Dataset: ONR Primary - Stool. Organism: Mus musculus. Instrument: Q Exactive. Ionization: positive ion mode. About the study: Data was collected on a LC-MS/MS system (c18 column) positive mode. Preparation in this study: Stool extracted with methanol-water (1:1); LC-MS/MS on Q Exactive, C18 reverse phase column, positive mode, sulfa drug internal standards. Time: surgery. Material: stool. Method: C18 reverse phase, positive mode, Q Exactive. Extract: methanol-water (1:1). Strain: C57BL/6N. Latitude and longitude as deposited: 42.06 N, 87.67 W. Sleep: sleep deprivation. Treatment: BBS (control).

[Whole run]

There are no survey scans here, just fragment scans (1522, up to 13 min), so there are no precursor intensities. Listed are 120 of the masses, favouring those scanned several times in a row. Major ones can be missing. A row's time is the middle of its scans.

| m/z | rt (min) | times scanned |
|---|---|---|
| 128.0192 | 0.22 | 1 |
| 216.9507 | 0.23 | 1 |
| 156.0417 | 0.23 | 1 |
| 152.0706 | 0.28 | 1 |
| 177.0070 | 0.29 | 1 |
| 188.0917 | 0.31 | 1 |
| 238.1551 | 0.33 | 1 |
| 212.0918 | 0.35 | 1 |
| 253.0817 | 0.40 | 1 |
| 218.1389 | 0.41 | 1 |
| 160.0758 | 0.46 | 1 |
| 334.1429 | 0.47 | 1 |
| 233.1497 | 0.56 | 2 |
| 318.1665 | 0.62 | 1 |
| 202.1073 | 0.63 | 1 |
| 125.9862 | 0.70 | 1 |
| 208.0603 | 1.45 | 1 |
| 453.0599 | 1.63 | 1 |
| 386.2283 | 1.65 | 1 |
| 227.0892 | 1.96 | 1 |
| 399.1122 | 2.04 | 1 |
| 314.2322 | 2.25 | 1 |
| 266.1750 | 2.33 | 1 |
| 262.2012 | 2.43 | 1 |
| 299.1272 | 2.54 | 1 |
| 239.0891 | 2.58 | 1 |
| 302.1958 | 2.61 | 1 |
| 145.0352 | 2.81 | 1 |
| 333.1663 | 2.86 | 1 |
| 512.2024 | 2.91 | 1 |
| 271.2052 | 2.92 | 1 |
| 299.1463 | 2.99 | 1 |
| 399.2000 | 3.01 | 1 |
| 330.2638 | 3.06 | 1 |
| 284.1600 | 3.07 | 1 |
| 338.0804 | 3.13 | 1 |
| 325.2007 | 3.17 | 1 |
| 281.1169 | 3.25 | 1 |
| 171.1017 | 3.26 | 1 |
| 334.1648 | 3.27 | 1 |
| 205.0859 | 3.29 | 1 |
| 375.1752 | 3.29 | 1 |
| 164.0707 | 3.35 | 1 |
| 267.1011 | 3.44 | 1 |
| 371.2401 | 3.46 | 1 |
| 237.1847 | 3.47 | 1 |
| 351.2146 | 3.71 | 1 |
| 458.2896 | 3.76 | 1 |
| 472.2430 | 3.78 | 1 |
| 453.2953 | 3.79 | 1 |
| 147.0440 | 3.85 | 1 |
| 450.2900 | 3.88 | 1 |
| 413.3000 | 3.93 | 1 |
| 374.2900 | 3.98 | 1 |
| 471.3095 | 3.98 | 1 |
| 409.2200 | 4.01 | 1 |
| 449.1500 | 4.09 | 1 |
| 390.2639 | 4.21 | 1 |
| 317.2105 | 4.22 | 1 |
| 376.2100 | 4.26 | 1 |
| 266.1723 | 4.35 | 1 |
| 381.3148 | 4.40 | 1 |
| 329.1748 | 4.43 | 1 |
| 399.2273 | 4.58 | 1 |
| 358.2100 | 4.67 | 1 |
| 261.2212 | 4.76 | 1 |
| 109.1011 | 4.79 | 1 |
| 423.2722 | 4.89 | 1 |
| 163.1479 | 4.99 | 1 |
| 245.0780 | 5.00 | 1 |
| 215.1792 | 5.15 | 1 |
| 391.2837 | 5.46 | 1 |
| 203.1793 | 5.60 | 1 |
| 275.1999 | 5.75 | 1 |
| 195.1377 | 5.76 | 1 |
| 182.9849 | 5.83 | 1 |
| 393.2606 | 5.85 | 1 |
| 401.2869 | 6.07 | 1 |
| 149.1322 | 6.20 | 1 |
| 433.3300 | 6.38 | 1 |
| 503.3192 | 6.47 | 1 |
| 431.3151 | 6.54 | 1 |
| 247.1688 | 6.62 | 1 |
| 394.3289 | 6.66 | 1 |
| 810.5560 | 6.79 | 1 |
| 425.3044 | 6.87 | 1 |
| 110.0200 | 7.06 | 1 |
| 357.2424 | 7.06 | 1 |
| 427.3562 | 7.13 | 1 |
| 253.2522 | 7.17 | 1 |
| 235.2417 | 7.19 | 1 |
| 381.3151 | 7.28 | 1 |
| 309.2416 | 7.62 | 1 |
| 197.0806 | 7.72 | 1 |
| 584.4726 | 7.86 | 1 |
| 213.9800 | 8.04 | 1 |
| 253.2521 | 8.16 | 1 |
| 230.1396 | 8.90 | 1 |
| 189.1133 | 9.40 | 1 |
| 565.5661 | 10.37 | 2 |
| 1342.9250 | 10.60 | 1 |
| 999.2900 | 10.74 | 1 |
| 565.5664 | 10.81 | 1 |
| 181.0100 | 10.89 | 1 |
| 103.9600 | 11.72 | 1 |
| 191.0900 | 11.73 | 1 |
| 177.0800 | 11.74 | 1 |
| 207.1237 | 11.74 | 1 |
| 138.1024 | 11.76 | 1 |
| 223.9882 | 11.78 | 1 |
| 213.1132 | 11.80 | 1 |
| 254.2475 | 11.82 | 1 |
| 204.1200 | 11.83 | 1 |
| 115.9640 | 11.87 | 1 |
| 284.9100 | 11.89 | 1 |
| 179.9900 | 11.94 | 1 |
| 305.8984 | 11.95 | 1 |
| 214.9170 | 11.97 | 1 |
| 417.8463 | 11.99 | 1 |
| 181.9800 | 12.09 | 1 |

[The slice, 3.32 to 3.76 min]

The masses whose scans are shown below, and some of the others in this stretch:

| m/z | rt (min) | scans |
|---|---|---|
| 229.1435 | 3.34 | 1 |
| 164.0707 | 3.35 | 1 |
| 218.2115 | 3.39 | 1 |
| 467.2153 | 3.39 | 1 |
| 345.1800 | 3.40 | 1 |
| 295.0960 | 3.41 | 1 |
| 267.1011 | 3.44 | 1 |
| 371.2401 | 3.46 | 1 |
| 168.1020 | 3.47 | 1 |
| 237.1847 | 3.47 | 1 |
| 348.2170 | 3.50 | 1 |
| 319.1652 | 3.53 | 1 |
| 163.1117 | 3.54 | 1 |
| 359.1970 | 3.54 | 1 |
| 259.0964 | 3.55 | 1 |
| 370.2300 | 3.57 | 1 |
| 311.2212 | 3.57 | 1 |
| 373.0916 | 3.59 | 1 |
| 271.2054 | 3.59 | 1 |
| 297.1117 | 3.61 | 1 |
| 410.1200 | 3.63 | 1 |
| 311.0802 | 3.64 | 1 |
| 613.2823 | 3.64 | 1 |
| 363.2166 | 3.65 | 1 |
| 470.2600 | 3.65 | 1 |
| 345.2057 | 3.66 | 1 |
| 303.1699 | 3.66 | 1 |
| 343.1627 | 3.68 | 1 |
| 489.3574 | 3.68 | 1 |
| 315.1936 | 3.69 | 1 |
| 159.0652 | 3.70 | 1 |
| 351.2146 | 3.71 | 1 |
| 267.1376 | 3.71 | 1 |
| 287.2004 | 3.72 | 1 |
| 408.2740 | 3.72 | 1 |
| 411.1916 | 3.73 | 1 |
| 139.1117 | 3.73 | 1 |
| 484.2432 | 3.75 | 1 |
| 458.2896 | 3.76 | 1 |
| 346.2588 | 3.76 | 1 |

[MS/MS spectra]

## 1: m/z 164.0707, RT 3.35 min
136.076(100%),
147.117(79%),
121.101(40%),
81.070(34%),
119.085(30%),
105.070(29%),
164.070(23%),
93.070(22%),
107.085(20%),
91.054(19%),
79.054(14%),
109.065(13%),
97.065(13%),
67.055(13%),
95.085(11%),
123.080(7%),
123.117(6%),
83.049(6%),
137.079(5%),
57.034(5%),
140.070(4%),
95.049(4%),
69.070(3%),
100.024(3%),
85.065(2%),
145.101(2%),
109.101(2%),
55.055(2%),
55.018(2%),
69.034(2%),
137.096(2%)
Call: Tentative composition C9H10NO2+.
Peaks:
  m/z 57.034 C3H5O+ loss of C6H5NO
  m/z 67.055 C5H7+ loss of C4H3NO2
  m/z 79.054 C6H7+ loss of C3H3NO2
  m/z 81.070 C6H9+ loss of C3HNO2
  m/z 83.049 C5H7O+ loss of C4H3NO
  m/z 91.054 C7H7+ loss of C2H3NO2
  m/z 93.070 C7H9+ loss of C2HNO2
  m/z 97.065 C6H9O+ loss of C3HNO
  m/z 105.070 C8H9+ loss of CHNO2
  m/z 109.065 C7H9O+ loss of C2HNO
  m/z 136.076 C8H10NO+ loss of CO
  m/z 164.070 C9H10NO2+ precursor

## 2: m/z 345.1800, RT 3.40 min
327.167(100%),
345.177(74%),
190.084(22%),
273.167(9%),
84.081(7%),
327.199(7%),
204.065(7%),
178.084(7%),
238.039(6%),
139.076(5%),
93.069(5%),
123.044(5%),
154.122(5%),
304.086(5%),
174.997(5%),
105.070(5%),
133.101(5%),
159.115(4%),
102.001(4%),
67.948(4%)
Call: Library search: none. No formula scored well. Low-mass fragments fit 139.076 C8H11O2+, 84.081 C5H10N+.

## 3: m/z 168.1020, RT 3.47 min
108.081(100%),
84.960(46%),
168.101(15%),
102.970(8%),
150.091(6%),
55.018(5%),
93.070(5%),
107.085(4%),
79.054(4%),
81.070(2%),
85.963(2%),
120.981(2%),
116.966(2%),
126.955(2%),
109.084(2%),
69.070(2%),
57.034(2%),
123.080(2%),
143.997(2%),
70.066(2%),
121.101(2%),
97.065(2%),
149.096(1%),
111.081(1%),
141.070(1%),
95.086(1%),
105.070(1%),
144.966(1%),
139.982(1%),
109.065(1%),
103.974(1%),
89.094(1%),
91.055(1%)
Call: Tentative composition C9H14NO2+.
Peaks:
  m/z 55.018 C3H3O+ loss of C6H11NO
  m/z 93.070 C7H9+ loss of C2H5NO2
  m/z 107.085 C8H11+ loss of CH3NO2
  m/z 108.081 C7H10N+ loss of C2H4O2
  m/z 150.091 C9H12NO+ loss of H2O
  m/z 168.101 C9H14NO2+ precursor

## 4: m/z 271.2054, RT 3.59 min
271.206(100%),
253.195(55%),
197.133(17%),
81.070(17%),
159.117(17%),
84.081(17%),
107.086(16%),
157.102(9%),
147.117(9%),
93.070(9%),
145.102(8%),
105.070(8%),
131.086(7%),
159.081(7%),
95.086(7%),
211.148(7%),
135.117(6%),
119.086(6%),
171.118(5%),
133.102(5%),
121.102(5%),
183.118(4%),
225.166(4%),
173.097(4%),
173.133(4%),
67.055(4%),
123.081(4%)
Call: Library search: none. No formula scored well. Losses from the precursor: H2O to 253.195. Low-mass fragments fit 159.117 C12H15+, 157.102 C12H13+, 147.117 C11H15+, 145.102 C11H13+, 135.117 C10H15+, 131.086 C10H11+, 123.081 C8H11O+, 121.102 C9H13+, 119.086 C9H11+, 107.086 C8H11+, 105.070 C8H9+, 95.086 C7H11+, 93.070 C7H9+, 81.070 C6H9+, 67.055 C5H7+.

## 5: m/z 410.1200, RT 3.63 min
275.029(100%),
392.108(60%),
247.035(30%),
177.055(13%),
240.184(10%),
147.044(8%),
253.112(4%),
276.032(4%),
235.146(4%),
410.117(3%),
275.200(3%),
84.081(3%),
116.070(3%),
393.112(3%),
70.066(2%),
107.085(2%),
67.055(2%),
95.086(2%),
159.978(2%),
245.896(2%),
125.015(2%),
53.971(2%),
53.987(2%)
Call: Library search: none. Formula candidates: C18H24N3O4S2+ 0.61. The first would be C18H23N3O4S2 as [M+H]+. Assuming C18H24N3O4S2+: fragment formulas: 392.108 C18H22N3O3S2+, 247.035 C12H11N2S2+, 177.055 C10H9O3+, 147.044 C9H7O2+.

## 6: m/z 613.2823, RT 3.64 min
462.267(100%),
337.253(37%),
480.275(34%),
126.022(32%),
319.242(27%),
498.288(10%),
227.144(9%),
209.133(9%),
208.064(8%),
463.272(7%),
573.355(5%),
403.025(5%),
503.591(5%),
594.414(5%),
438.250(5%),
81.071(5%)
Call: Tentatively 3-Sulfocholyltaurine, CC(CCC(=O)NCCS(=O)(=O)O)C1CCC2C3C(O)CC4CC(OS(=O)(=O)O)CCC4(C)C3CC(O)C12C or a related isomer (C26H45NO10S2, [M+NH4]+).
Peaks:
  m/z 81.071 C6H9+
  m/z 126.022 C2H8NO3S+
  m/z 208.064 C7H14NO4S+
  m/z 227.144 C16H19O+
  m/z 462.267 C22H40NO9+ loss of C4H9NOS2
Structure candidates for C26H45NO10S2 [M+NH4]+, most likely first:
  3-Sulfocholyltaurine, CC(CCC(=O)NCCS(=O)(=O)O)C1CCC2C3C(O)CC4CC(OS(=O)(=O)O)CCC4(C)C3CC(O)C12C (0.28)
  CC(CCC(=O)NCCS(=O)(=O)O)C1CCC2C3C(OS(=O)(=O)O)CC4CC(O)CCC4(C)C3CC(O)C12C (0.14)
  CC(CCC(=O)NCCS(=O)(=O)O)C1CCC2C3C(O)CC4CC(O)CCC4(C)C3CC(OS(=O)(=O)O)C12C (in silico) (0.03)
  not listed (0.55)

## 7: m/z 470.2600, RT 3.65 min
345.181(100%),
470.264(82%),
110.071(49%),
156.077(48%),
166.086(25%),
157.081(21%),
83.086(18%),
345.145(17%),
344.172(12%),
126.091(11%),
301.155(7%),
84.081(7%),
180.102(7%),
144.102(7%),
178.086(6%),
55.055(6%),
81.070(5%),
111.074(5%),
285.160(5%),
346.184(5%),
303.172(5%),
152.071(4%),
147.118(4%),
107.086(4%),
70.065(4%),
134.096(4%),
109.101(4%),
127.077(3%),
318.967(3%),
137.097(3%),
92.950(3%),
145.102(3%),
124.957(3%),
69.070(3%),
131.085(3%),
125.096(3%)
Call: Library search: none. No formula scored well. Low-mass fragments fit 110.071 C5H8N3+, 84.081 C5H10N+, 83.086 C6H11+, 81.070 C6H9+, 55.055 C4H7+.

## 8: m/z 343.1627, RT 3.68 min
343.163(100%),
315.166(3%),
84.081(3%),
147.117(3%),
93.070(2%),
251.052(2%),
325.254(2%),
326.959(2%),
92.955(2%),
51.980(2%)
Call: Tentative composition C17H24N2NaO4+. This scan alone may not settle the call.

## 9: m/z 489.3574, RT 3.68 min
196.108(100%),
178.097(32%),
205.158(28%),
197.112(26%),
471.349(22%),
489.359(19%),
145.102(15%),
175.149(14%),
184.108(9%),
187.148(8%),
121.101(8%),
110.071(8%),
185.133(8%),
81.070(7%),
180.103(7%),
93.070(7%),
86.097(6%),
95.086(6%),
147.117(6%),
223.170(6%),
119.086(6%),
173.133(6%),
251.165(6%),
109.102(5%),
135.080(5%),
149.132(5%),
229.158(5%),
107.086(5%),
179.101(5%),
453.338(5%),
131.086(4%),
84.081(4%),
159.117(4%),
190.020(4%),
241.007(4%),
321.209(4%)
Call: Tentative composition C30H49O5+. This ion alone may not settle the call.

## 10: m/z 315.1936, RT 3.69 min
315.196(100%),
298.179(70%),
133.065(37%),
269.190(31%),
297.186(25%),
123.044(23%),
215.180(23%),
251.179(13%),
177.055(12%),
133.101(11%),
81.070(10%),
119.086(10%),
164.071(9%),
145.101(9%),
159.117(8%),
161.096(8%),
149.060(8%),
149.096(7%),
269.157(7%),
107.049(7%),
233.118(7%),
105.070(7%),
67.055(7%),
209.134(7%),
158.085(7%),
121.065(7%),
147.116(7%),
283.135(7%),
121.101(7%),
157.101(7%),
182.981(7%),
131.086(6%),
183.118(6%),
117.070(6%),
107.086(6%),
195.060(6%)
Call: Tentative composition C20H27O3+. This scan alone may not settle the call.
Peaks:
  m/z 67.055 C5H7+
  m/z 81.070 C6H9+
  m/z 105.070 C8H9+
  m/z 107.049 C7H7O+
  m/z 107.086 C8H11+
  m/z 117.070 C9H9+ loss of C11H18O3
  m/z 119.086 C9H11+ loss of C11H16O3
  m/z 121.065 C8H9O+ loss of C12H18O2
  m/z 121.101 C9H13+ loss of C11H14O3
  m/z 123.044 C7H7O2+ loss of C13H20O
  m/z 131.086 C10H11+ loss of C10H16O3
  m/z 133.065 C9H9O+ loss of C11H18O2
  m/z 133.101 C10H13+ loss of C10H14O3
  m/z 145.101 C11H13+ loss of C9H14O3
  m/z 147.116 C11H15+ loss of C9H12O3
  m/z 149.060 C9H9O2+ loss of C11H18O
  m/z 149.096 C10H13O+ loss of C10H14O2
  m/z 157.101 C12H13+ loss of C8H14O3
  m/z 159.117 C12H15+ loss of C8H12O3
  m/z 161.096 C11H13O+ loss of C9H14O2
  m/z 177.055 C10H9O3+ loss of C10H18
  m/z 215.180 C16H23+ loss of C4H4O3
  m/z 233.118 C14H17O3+ loss of C6H10
  m/z 251.179 C19H23+ loss of CH2O2 + H2O
  m/z 269.190 C19H25O+ loss of CH2O2
  m/z 297.186 C20H25O2+ loss of H2O
  m/z 315.196 C20H27O3+ precursor

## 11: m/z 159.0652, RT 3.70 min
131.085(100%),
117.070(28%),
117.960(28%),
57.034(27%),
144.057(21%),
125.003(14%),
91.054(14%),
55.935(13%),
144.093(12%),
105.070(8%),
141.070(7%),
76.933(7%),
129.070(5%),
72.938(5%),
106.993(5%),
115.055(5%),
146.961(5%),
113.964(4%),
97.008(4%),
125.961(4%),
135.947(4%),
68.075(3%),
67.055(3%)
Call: Tentative composition C7H11O4+. This scan alone may not settle the call.

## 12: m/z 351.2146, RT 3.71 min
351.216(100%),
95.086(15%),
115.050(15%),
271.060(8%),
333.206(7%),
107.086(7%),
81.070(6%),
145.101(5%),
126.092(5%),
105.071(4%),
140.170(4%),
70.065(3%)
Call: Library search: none. No formula scored well. Low-mass fragments fit 145.101 C11H13+, 126.092 C7H12NO+, 115.050 C4H7N2O2+, 107.086 C8H11+, 105.071 C8H9+, 95.086 C7H11+, 81.070 C6H9+, 70.065 C4H8N+.

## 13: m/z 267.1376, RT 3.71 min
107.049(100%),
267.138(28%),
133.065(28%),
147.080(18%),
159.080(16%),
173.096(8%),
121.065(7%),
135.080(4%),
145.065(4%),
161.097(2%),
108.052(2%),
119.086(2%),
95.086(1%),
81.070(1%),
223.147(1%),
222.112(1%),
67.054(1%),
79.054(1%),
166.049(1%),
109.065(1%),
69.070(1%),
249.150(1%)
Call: C18H19O2+; most likely C18H18O2 as [M+H]+. No structure assigned.
Peaks:
  m/z 107.049 C7H7O+ loss of C11H12O
  m/z 121.065 C8H9O+ loss of C10H10O
  m/z 133.065 C9H9O+ loss of C9H10O
  m/z 135.080 C9H11O+ loss of C9H8O
  m/z 147.080 C10H11O+ loss of C8H8O
  m/z 159.080 C11H11O+ loss of C7H8O
  m/z 173.096 C12H13O+ loss of C6H6O
  m/z 267.138 C18H19O2+ precursor
Structure candidates for C18H18O2 [M+H]+, most likely first:
  4b,5,6,10b,11,12-hexahydrochrysene-2,8-diol, Oc1ccc2c(c1)CCC1c3ccc(O)cc3CCC21 (0.08)
  Oc1ccc2c(c1)CCC1(C2)Cc2ccc(O)cc2C1 (0.05)
  Oc1ccc2c(c1)CC1(CC2)Cc2ccc(O)cc2C1 (0.04)
  not listed (0.83)

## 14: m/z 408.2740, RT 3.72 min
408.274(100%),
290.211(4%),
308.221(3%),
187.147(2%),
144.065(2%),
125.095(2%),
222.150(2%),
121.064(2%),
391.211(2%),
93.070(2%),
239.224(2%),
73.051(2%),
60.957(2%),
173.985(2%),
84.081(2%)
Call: Tentative composition C23H38NO5+.
Peaks:
  m/z 84.081 C5H10N+
  m/z 93.070 C7H9+
  m/z 121.064 C8H9O+
  m/z 125.095 C8H13O+
  m/z 144.065 C6H10NO3+
  m/z 187.147 C14H19+
  m/z 290.211 C18H28NO2+ loss of C5H10O3
  m/z 308.221 C18H30NO3+ loss of C5H8O2
  m/z 408.274 C23H38NO5+ precursor

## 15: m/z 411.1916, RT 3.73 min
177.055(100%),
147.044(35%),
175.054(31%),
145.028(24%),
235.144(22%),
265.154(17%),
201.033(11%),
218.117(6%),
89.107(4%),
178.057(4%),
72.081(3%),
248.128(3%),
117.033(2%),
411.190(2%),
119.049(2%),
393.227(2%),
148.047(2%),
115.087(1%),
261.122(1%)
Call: Tentatively COc1cc(C=CC(=O)NCCCCNC(=O)C=Cc2ccc(O)cc2)ccc1O (C23H26N2O5, [M+H]+).
Peaks:
  m/z 89.107 C4H13N2+
  m/z 145.028 C9H5O2+
  m/z 147.044 C9H7O2+
  m/z 177.055 C10H9O3+
  m/z 218.117 C13H16NO2+ loss of C10H11NO3
  m/z 235.144 C13H19N2O2+ loss of C10H8O3
  m/z 265.154 C14H21N2O3+ loss of C9H6O2
  m/z 411.190 C23H27N2O5+ precursor
Structure candidates for C23H26N2O5 [M+H]+, most likely first:
  COc1cc(C=CC(=O)NCCCCNC(=O)C=Cc2ccc(O)cc2)ccc1O (0.70)
  Coumaroyl feruloylputrescine, COc1cc(C=CC(=O)N(CCCCN)C(=O)C=Cc2ccc(O)cc2)ccc1O (0.04)
  not listed (0.26)

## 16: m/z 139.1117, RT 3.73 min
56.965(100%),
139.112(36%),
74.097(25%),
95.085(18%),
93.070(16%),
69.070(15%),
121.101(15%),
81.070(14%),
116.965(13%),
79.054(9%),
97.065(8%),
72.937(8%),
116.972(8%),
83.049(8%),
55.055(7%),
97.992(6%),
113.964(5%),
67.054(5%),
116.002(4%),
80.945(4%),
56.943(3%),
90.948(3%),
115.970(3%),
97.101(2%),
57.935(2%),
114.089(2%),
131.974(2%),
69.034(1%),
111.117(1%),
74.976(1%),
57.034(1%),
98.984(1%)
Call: Composition C9H15O+; not identified further. Much of the strong signal is not assigned to this ion.

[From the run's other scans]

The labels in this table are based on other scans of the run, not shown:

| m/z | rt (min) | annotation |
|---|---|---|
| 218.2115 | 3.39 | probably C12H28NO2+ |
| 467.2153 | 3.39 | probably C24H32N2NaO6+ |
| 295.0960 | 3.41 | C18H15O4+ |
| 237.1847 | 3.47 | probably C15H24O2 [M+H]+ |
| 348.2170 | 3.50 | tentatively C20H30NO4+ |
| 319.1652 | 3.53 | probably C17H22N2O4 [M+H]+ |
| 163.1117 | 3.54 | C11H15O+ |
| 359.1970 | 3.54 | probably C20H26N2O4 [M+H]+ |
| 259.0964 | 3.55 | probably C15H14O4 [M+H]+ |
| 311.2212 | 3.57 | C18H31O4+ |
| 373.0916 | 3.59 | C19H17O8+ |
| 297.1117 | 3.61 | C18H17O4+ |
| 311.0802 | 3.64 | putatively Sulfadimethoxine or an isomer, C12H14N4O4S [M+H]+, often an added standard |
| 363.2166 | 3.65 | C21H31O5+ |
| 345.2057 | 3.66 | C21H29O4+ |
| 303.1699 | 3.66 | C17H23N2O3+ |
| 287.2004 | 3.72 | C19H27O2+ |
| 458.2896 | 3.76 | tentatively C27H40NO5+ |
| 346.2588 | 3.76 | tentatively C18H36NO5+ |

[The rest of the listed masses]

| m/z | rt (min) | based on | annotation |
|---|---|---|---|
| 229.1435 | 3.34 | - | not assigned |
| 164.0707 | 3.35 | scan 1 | tentatively C9H10NO2+ |
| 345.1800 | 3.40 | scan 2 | not assigned |
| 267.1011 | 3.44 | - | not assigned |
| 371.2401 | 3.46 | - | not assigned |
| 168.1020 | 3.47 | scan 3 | tentatively C9H14NO2+ |
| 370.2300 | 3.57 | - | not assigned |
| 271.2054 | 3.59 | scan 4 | not assigned |
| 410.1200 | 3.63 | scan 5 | not assigned |
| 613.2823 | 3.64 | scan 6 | tentatively 3-Sulfocholyltaurine or an isomer, C26H45NO10S2 [M+NH4]+ |
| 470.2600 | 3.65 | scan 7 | not assigned |
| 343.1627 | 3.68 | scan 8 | tentatively C17H24N2NaO4+ |
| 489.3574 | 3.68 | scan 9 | tentatively C30H49O5+ |
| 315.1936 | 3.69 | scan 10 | tentatively C20H27O3+ |
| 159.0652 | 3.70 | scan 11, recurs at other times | tentatively C7H11O4+ (perhaps background, or a peak's tail) |
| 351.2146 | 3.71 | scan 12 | not assigned |
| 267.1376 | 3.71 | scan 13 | probably C18H18O2 [M+H]+ |
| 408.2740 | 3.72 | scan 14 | tentatively C23H38NO5+ |
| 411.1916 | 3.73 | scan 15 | tentatively COc1cc(C=CC(=O)NCCCCNC(=O)C=Cc2ccc(O)cc2)ccc1O, C23H26N2O5 [M+H]+ |
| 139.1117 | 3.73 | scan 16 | probably C9H15O+ (the spectrum may be mixed) |
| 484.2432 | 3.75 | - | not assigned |